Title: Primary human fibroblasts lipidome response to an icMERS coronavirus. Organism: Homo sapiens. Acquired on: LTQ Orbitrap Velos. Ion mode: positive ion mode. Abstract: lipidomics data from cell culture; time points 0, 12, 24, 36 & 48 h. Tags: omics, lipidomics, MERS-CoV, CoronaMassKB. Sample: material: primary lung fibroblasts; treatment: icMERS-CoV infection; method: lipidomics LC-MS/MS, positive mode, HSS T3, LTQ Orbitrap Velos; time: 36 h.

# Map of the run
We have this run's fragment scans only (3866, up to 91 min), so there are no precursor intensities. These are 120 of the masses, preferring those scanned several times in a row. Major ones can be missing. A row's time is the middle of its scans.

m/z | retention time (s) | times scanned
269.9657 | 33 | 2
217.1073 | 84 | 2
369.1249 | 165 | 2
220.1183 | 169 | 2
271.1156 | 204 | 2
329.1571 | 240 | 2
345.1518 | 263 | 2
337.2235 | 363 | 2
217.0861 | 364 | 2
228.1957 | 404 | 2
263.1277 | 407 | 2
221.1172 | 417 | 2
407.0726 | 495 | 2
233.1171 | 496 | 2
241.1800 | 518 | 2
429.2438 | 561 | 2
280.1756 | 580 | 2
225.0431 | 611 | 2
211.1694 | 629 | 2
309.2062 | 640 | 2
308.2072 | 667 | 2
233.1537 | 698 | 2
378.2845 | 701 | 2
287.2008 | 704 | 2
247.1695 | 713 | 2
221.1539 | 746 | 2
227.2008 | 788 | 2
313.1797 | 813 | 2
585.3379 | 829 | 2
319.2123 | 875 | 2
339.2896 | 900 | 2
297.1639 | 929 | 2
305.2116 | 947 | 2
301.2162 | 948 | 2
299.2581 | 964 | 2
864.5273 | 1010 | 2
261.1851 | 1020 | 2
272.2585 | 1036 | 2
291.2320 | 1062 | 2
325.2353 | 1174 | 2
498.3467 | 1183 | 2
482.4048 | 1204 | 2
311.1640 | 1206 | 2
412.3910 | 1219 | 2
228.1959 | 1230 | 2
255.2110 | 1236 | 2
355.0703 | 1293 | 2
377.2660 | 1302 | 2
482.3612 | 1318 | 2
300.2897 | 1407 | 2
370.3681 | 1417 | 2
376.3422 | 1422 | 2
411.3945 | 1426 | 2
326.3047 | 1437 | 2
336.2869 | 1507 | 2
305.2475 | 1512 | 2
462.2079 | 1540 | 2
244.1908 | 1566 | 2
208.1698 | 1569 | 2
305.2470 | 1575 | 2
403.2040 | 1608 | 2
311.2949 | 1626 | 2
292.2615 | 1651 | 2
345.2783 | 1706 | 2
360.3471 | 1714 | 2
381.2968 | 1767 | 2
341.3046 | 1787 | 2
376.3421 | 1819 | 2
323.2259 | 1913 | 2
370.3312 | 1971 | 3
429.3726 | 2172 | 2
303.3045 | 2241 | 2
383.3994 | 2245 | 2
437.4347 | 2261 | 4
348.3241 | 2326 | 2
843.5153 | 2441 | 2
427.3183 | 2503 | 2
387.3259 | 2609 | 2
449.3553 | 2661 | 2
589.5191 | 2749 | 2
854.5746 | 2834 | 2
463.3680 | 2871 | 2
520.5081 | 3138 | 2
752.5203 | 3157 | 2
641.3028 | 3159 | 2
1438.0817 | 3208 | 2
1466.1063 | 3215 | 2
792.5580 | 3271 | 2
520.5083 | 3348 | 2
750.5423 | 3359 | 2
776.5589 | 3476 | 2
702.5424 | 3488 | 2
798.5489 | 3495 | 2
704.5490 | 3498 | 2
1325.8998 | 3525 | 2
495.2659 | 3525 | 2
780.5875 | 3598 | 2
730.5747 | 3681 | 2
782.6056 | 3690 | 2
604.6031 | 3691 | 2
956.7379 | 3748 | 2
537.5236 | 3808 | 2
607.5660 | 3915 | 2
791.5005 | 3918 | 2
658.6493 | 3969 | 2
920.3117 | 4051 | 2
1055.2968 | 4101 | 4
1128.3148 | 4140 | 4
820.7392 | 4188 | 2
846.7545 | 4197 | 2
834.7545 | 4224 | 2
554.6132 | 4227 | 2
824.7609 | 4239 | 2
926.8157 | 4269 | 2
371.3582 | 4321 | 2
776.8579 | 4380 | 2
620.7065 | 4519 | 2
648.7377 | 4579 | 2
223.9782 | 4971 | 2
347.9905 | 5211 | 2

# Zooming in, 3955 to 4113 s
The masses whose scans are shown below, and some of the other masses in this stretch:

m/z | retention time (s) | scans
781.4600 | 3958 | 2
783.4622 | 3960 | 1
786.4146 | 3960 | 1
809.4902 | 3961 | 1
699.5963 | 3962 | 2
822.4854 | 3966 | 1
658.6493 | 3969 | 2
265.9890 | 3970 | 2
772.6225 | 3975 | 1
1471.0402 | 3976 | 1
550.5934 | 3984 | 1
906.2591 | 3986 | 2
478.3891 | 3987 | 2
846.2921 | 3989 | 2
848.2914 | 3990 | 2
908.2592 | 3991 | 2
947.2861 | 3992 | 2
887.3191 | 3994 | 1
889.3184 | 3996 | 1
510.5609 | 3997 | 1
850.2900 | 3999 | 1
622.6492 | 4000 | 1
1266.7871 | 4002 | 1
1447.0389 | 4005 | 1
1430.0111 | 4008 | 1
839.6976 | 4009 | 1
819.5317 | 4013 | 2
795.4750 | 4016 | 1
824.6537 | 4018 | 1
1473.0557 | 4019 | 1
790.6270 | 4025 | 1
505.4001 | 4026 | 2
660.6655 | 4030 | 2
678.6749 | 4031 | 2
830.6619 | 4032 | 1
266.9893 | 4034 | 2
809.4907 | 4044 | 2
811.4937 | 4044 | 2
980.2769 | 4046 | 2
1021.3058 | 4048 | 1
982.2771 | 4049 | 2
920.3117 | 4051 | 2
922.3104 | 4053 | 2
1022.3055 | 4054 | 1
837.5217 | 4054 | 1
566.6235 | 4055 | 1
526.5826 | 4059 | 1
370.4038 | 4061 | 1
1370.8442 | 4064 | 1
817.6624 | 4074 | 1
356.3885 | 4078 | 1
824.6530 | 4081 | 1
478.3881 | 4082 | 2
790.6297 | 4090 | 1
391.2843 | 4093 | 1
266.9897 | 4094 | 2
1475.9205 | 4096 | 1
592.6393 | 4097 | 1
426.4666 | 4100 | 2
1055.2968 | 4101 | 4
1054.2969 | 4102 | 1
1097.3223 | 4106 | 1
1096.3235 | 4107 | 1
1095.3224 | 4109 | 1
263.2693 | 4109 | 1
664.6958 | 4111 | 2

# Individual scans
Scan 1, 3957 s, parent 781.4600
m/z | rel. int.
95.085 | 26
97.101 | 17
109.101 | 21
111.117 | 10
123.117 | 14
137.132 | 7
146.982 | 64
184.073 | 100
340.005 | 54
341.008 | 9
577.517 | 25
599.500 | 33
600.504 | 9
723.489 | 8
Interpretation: Small ions: 137.132 C10H17+, 123.117 C9H15+, 111.117 C8H15+, 109.101 C8H13+, 97.101 C7H13+, 95.085 C7H11+.

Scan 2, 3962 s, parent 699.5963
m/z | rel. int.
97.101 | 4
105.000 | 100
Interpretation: Ranked ion formulas (unconfirmed): C42H83O5S+, score 0.08.

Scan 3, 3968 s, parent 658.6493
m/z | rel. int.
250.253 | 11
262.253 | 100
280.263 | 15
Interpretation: Ion formula C44H84NO2+; adduct and structure open. Confidence 0.99.
Peak formulas, by exact mass:
- m/z 280.263 C18H34NO+
- m/z 262.253 C18H32N+
- m/z 250.253 C17H32N+

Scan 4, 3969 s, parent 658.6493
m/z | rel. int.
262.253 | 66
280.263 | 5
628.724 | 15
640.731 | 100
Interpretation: Best ion formula, uncertain: C44H84NO2+. Much of the strong signal is not assigned to this ion.

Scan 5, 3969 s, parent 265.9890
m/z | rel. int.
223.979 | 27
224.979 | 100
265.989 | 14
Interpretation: Reads as inorganic or metal-containing ion. Confidence 0.80.

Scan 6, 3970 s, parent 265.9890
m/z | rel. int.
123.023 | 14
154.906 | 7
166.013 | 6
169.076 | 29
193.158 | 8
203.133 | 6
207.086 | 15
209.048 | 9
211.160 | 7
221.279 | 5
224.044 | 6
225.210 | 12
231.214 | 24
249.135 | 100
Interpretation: Reads as inorganic or metal-containing ion. A better scan would help confirm this. Confidence 0.78.

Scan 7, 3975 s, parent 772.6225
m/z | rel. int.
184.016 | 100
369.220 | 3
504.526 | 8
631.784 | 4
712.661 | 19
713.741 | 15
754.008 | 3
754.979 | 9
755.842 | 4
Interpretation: Tentatively the lipid PC O-36:2 (C44H86NO7P, [M+H]+). A better scan would help confirm this. Confidence 0.68.
Peak formulas, by exact mass:
- m/z 184.016 C7H7NO3P+

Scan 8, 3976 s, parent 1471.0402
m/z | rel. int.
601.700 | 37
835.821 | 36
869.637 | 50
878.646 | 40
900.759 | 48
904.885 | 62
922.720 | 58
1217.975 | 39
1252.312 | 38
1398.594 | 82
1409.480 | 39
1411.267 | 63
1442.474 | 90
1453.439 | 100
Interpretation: Best ion formula, uncertain: C81H150NO17P2+. A better scan would help confirm this. Much of the strong signal is not assigned to this ion.

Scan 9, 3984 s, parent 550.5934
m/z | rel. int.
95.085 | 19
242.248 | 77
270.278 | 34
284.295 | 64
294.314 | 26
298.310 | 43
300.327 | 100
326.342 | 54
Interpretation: Best ion formula, uncertain: C37H76NO+. Confidence 0.57.
Chance of each structure for C37H75NO [M+H]+:
- N-octadecylnonadecanamide, CCCCCCCCCCCCCCCCCCNC(=O)CCCCCCCCCCCCCCCCCC 10%
- CCCCCCCCCCCCCCCCCCCCCCNC(=O)CCCCCCCCCCCCCC (in silico) 4%
- N-heptadecylicosanamide, CCCCCCCCCCCCCCCCCCCC(=O)NCCCCCCCCCCCCCCCCC 3%
- CCCCCCCCCCCCCCCCCCCNC(=O)CCCCCCCCCCCCCCCCC (in silico) 3%
- something else 80%
Peak formulas, by exact mass:
- m/z 326.342 C21H44NO+
- m/z 300.327 C19H42NO+
- m/z 298.310 C19H40NO+
- m/z 284.295 C18H38NO+
- m/z 270.278 C17H36NO+
- m/z 242.248 C15H32NO+
- m/z 95.085 C7H11+

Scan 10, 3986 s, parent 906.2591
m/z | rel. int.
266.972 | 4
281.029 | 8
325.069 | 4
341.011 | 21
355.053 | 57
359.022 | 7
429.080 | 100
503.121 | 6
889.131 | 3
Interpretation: Reads as siloxane background ion. A better scan would help confirm this. Confidence 0.93.

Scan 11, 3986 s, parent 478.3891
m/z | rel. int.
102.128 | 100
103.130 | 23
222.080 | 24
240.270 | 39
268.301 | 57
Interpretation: Ion formula C29H52NO4+; adduct and structure open. Confidence 0.90.
Peak formulas, by exact mass:
- m/z 268.301 C18H38N+
- m/z 102.128 C6H16N+

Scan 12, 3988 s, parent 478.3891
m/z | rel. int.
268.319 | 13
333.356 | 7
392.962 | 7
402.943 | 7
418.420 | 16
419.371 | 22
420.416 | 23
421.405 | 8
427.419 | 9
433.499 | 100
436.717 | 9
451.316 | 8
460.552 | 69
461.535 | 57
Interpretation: Best ion formula, uncertain: C29H52NO4+. A better scan would help confirm this.

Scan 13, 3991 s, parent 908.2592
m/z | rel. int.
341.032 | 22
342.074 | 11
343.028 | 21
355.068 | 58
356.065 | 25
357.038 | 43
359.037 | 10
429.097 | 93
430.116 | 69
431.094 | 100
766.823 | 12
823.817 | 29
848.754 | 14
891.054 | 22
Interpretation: Reads as siloxane background ion. A better scan would help confirm this. Confidence 0.93.

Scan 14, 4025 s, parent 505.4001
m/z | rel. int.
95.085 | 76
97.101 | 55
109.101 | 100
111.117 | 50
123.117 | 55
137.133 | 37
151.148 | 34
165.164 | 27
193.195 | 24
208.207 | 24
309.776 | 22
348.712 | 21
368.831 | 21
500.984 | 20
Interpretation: Small ions: 165.164 C12H21+, 151.148 C11H19+, 137.133 C10H17+, 123.117 C9H15+, 111.117 C8H15+, 109.101 C8H13+, 97.101 C7H13+, 95.085 C7H11+.

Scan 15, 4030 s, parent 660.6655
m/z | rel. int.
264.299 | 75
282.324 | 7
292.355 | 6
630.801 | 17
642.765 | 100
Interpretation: Ion formula C44H86NO2+; adduct and structure open. A better scan would help confirm this. Much of the strong signal is not assigned to this ion.

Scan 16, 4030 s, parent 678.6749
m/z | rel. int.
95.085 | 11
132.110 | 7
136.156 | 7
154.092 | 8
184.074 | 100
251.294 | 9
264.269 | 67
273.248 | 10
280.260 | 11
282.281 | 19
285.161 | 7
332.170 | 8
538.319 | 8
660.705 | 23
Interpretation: Fragments are those of a ceramide. Mass fits Cer 18:1;O2/26:0, C44H87NO3, as [M+H]+.
Peak formulas, by exact mass:
- m/z 264.269 C18H34N+
- m/z 95.085 C7H11+

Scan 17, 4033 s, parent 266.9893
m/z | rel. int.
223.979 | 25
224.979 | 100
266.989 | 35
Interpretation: Reads as inorganic or metal-containing ion. Confidence 0.80.

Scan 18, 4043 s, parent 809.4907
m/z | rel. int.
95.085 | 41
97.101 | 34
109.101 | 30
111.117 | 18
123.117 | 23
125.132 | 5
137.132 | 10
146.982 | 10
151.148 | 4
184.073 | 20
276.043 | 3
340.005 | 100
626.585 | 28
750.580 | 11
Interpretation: Small ions: 137.132 C10H17+, 123.117 C9H15+, 111.117 C8H15+, 109.101 C8H13+, 97.101 C7H13+, 95.085 C7H11+.

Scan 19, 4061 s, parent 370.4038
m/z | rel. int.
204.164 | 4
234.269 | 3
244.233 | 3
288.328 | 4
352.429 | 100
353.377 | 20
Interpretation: Best ion formula, uncertain: C24H52NO+. Much of the strong signal is not assigned to this ion.

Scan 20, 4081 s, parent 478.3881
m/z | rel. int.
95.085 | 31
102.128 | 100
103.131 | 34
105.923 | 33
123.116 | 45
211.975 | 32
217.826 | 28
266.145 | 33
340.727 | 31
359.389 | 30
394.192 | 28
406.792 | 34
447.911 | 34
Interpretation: Best ion formula, uncertain: C29H52NO4+.

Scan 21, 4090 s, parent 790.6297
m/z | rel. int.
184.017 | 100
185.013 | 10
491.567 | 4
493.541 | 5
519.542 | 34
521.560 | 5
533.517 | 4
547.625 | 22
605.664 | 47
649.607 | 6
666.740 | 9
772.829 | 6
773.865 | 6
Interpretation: Best ion formula, uncertain: C44H89NO8P+.

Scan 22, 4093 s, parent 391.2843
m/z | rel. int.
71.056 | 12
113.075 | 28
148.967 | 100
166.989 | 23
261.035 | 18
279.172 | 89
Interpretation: Best ion formula, uncertain: C24H39O4+. A better scan would help confirm this. Much of the strong signal is not assigned to this ion.

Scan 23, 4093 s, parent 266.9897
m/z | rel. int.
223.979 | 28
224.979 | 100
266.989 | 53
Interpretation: Reads as inorganic or metal-containing ion. Confidence 0.80.

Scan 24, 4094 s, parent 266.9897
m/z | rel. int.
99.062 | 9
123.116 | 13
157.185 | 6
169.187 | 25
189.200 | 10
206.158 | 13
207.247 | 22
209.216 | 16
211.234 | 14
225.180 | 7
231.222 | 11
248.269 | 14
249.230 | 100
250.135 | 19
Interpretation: Reads as inorganic or metal-containing ion. A better scan would help confirm this. Confidence 0.78.

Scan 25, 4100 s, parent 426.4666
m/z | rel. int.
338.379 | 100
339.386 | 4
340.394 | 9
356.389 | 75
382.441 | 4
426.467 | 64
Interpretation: Ion formula C28H60NO+; adduct and structure open. Confidence 0.98.
Peak formulas, by exact mass:
- m/z 426.467 C28H60NO+ (precursor)
- m/z 356.389 C23H50NO+
- m/z 340.394 C23H50N+
- m/z 338.379 C23H48N+

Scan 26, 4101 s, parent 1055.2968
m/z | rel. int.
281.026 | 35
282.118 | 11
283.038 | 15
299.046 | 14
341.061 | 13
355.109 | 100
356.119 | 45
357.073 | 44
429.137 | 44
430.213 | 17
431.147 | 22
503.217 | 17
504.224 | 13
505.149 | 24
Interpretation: Reads as siloxane background ion. A better scan would help confirm this. Confidence 0.93.

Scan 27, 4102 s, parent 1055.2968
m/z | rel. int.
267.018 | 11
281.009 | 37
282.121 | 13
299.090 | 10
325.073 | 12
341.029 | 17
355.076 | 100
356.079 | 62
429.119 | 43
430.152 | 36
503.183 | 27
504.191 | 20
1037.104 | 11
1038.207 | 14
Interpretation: Reads as siloxane background ion. A better scan would help confirm this. Confidence 0.93.

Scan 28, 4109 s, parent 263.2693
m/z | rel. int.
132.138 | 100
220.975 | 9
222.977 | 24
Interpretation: Best ion formula, uncertain: C14H35N2O2+. Confidence 0.81.
Peak formulas, by exact mass:
- m/z 132.138 C7H18NO+

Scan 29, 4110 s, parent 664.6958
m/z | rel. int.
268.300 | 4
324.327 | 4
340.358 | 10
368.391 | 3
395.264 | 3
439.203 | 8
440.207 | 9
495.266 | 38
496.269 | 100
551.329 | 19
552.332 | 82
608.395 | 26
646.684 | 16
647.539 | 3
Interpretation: Best ion formula, uncertain: C44H90NO2+. A better scan would help confirm this. Much of the strong signal is not assigned to this ion.

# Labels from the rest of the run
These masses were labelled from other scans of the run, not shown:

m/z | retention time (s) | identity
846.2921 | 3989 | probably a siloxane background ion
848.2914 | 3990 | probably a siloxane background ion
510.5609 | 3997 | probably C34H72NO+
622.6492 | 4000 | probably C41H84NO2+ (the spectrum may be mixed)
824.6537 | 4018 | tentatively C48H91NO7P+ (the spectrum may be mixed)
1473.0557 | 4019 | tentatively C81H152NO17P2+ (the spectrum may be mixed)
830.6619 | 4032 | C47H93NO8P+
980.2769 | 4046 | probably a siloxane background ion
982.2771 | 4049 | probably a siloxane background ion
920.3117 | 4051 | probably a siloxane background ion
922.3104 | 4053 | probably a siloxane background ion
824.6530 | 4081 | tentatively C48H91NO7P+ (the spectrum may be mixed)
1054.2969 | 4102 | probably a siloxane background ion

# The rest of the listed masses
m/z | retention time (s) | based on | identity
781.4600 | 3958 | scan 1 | unassigned
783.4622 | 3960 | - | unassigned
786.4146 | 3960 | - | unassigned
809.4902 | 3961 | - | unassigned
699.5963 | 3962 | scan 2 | unassigned
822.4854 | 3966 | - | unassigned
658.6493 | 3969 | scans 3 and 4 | C44H84NO2+
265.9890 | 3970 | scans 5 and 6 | probably an inorganic or metal-containing ion
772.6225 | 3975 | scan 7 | tentatively PC O-36:2, C44H86NO7P [M+H]+
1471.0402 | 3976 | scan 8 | tentatively C81H150NO17P2+ (the spectrum may be mixed)
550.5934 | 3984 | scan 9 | tentatively C37H76NO+
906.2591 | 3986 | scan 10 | probably a siloxane background ion
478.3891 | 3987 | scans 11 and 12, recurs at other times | C29H52NO4+ (perhaps background, or a peak's tail)
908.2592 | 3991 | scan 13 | probably a siloxane background ion
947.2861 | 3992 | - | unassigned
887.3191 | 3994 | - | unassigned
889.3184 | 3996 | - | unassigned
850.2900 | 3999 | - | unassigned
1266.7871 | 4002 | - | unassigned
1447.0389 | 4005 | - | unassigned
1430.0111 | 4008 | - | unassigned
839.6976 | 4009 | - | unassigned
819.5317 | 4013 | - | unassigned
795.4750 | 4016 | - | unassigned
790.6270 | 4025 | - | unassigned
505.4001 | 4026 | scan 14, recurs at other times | unassigned (perhaps background, or a peak's tail)
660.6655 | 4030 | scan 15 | probably C44H86NO2+ (the spectrum may be mixed)
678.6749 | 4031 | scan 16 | Cer 18:1;O2/26:0, C44H87NO3 [M+H]+
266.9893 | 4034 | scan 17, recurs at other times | probably an inorganic or metal-containing ion (perhaps background, or a peak's tail)
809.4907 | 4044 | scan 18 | unassigned
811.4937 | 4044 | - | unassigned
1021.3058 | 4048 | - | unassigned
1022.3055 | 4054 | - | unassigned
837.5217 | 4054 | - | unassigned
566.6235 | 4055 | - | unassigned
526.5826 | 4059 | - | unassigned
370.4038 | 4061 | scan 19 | tentatively C24H52NO+ (the spectrum may be mixed)
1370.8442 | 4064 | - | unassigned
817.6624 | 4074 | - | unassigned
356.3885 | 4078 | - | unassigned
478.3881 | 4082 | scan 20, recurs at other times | tentatively C29H52NO4+ (perhaps background, or a peak's tail)
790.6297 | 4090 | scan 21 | tentatively C44H89NO8P+
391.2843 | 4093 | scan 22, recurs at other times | tentatively C24H39O4+ (the spectrum may be mixed) (perhaps background, or a peak's tail)
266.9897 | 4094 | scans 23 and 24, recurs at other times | probably an inorganic or metal-containing ion (perhaps background, or a peak's tail)
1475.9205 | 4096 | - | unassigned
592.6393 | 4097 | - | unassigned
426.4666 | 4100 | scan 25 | C28H60NO+
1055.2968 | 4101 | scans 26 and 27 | probably a siloxane background ion
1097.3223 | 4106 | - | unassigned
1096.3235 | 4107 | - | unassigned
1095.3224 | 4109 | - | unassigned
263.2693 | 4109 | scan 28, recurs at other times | tentatively C14H35N2O2+ (perhaps background, or a peak's tail)
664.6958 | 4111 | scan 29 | tentatively C44H90NO2+ (the spectrum may be mixed)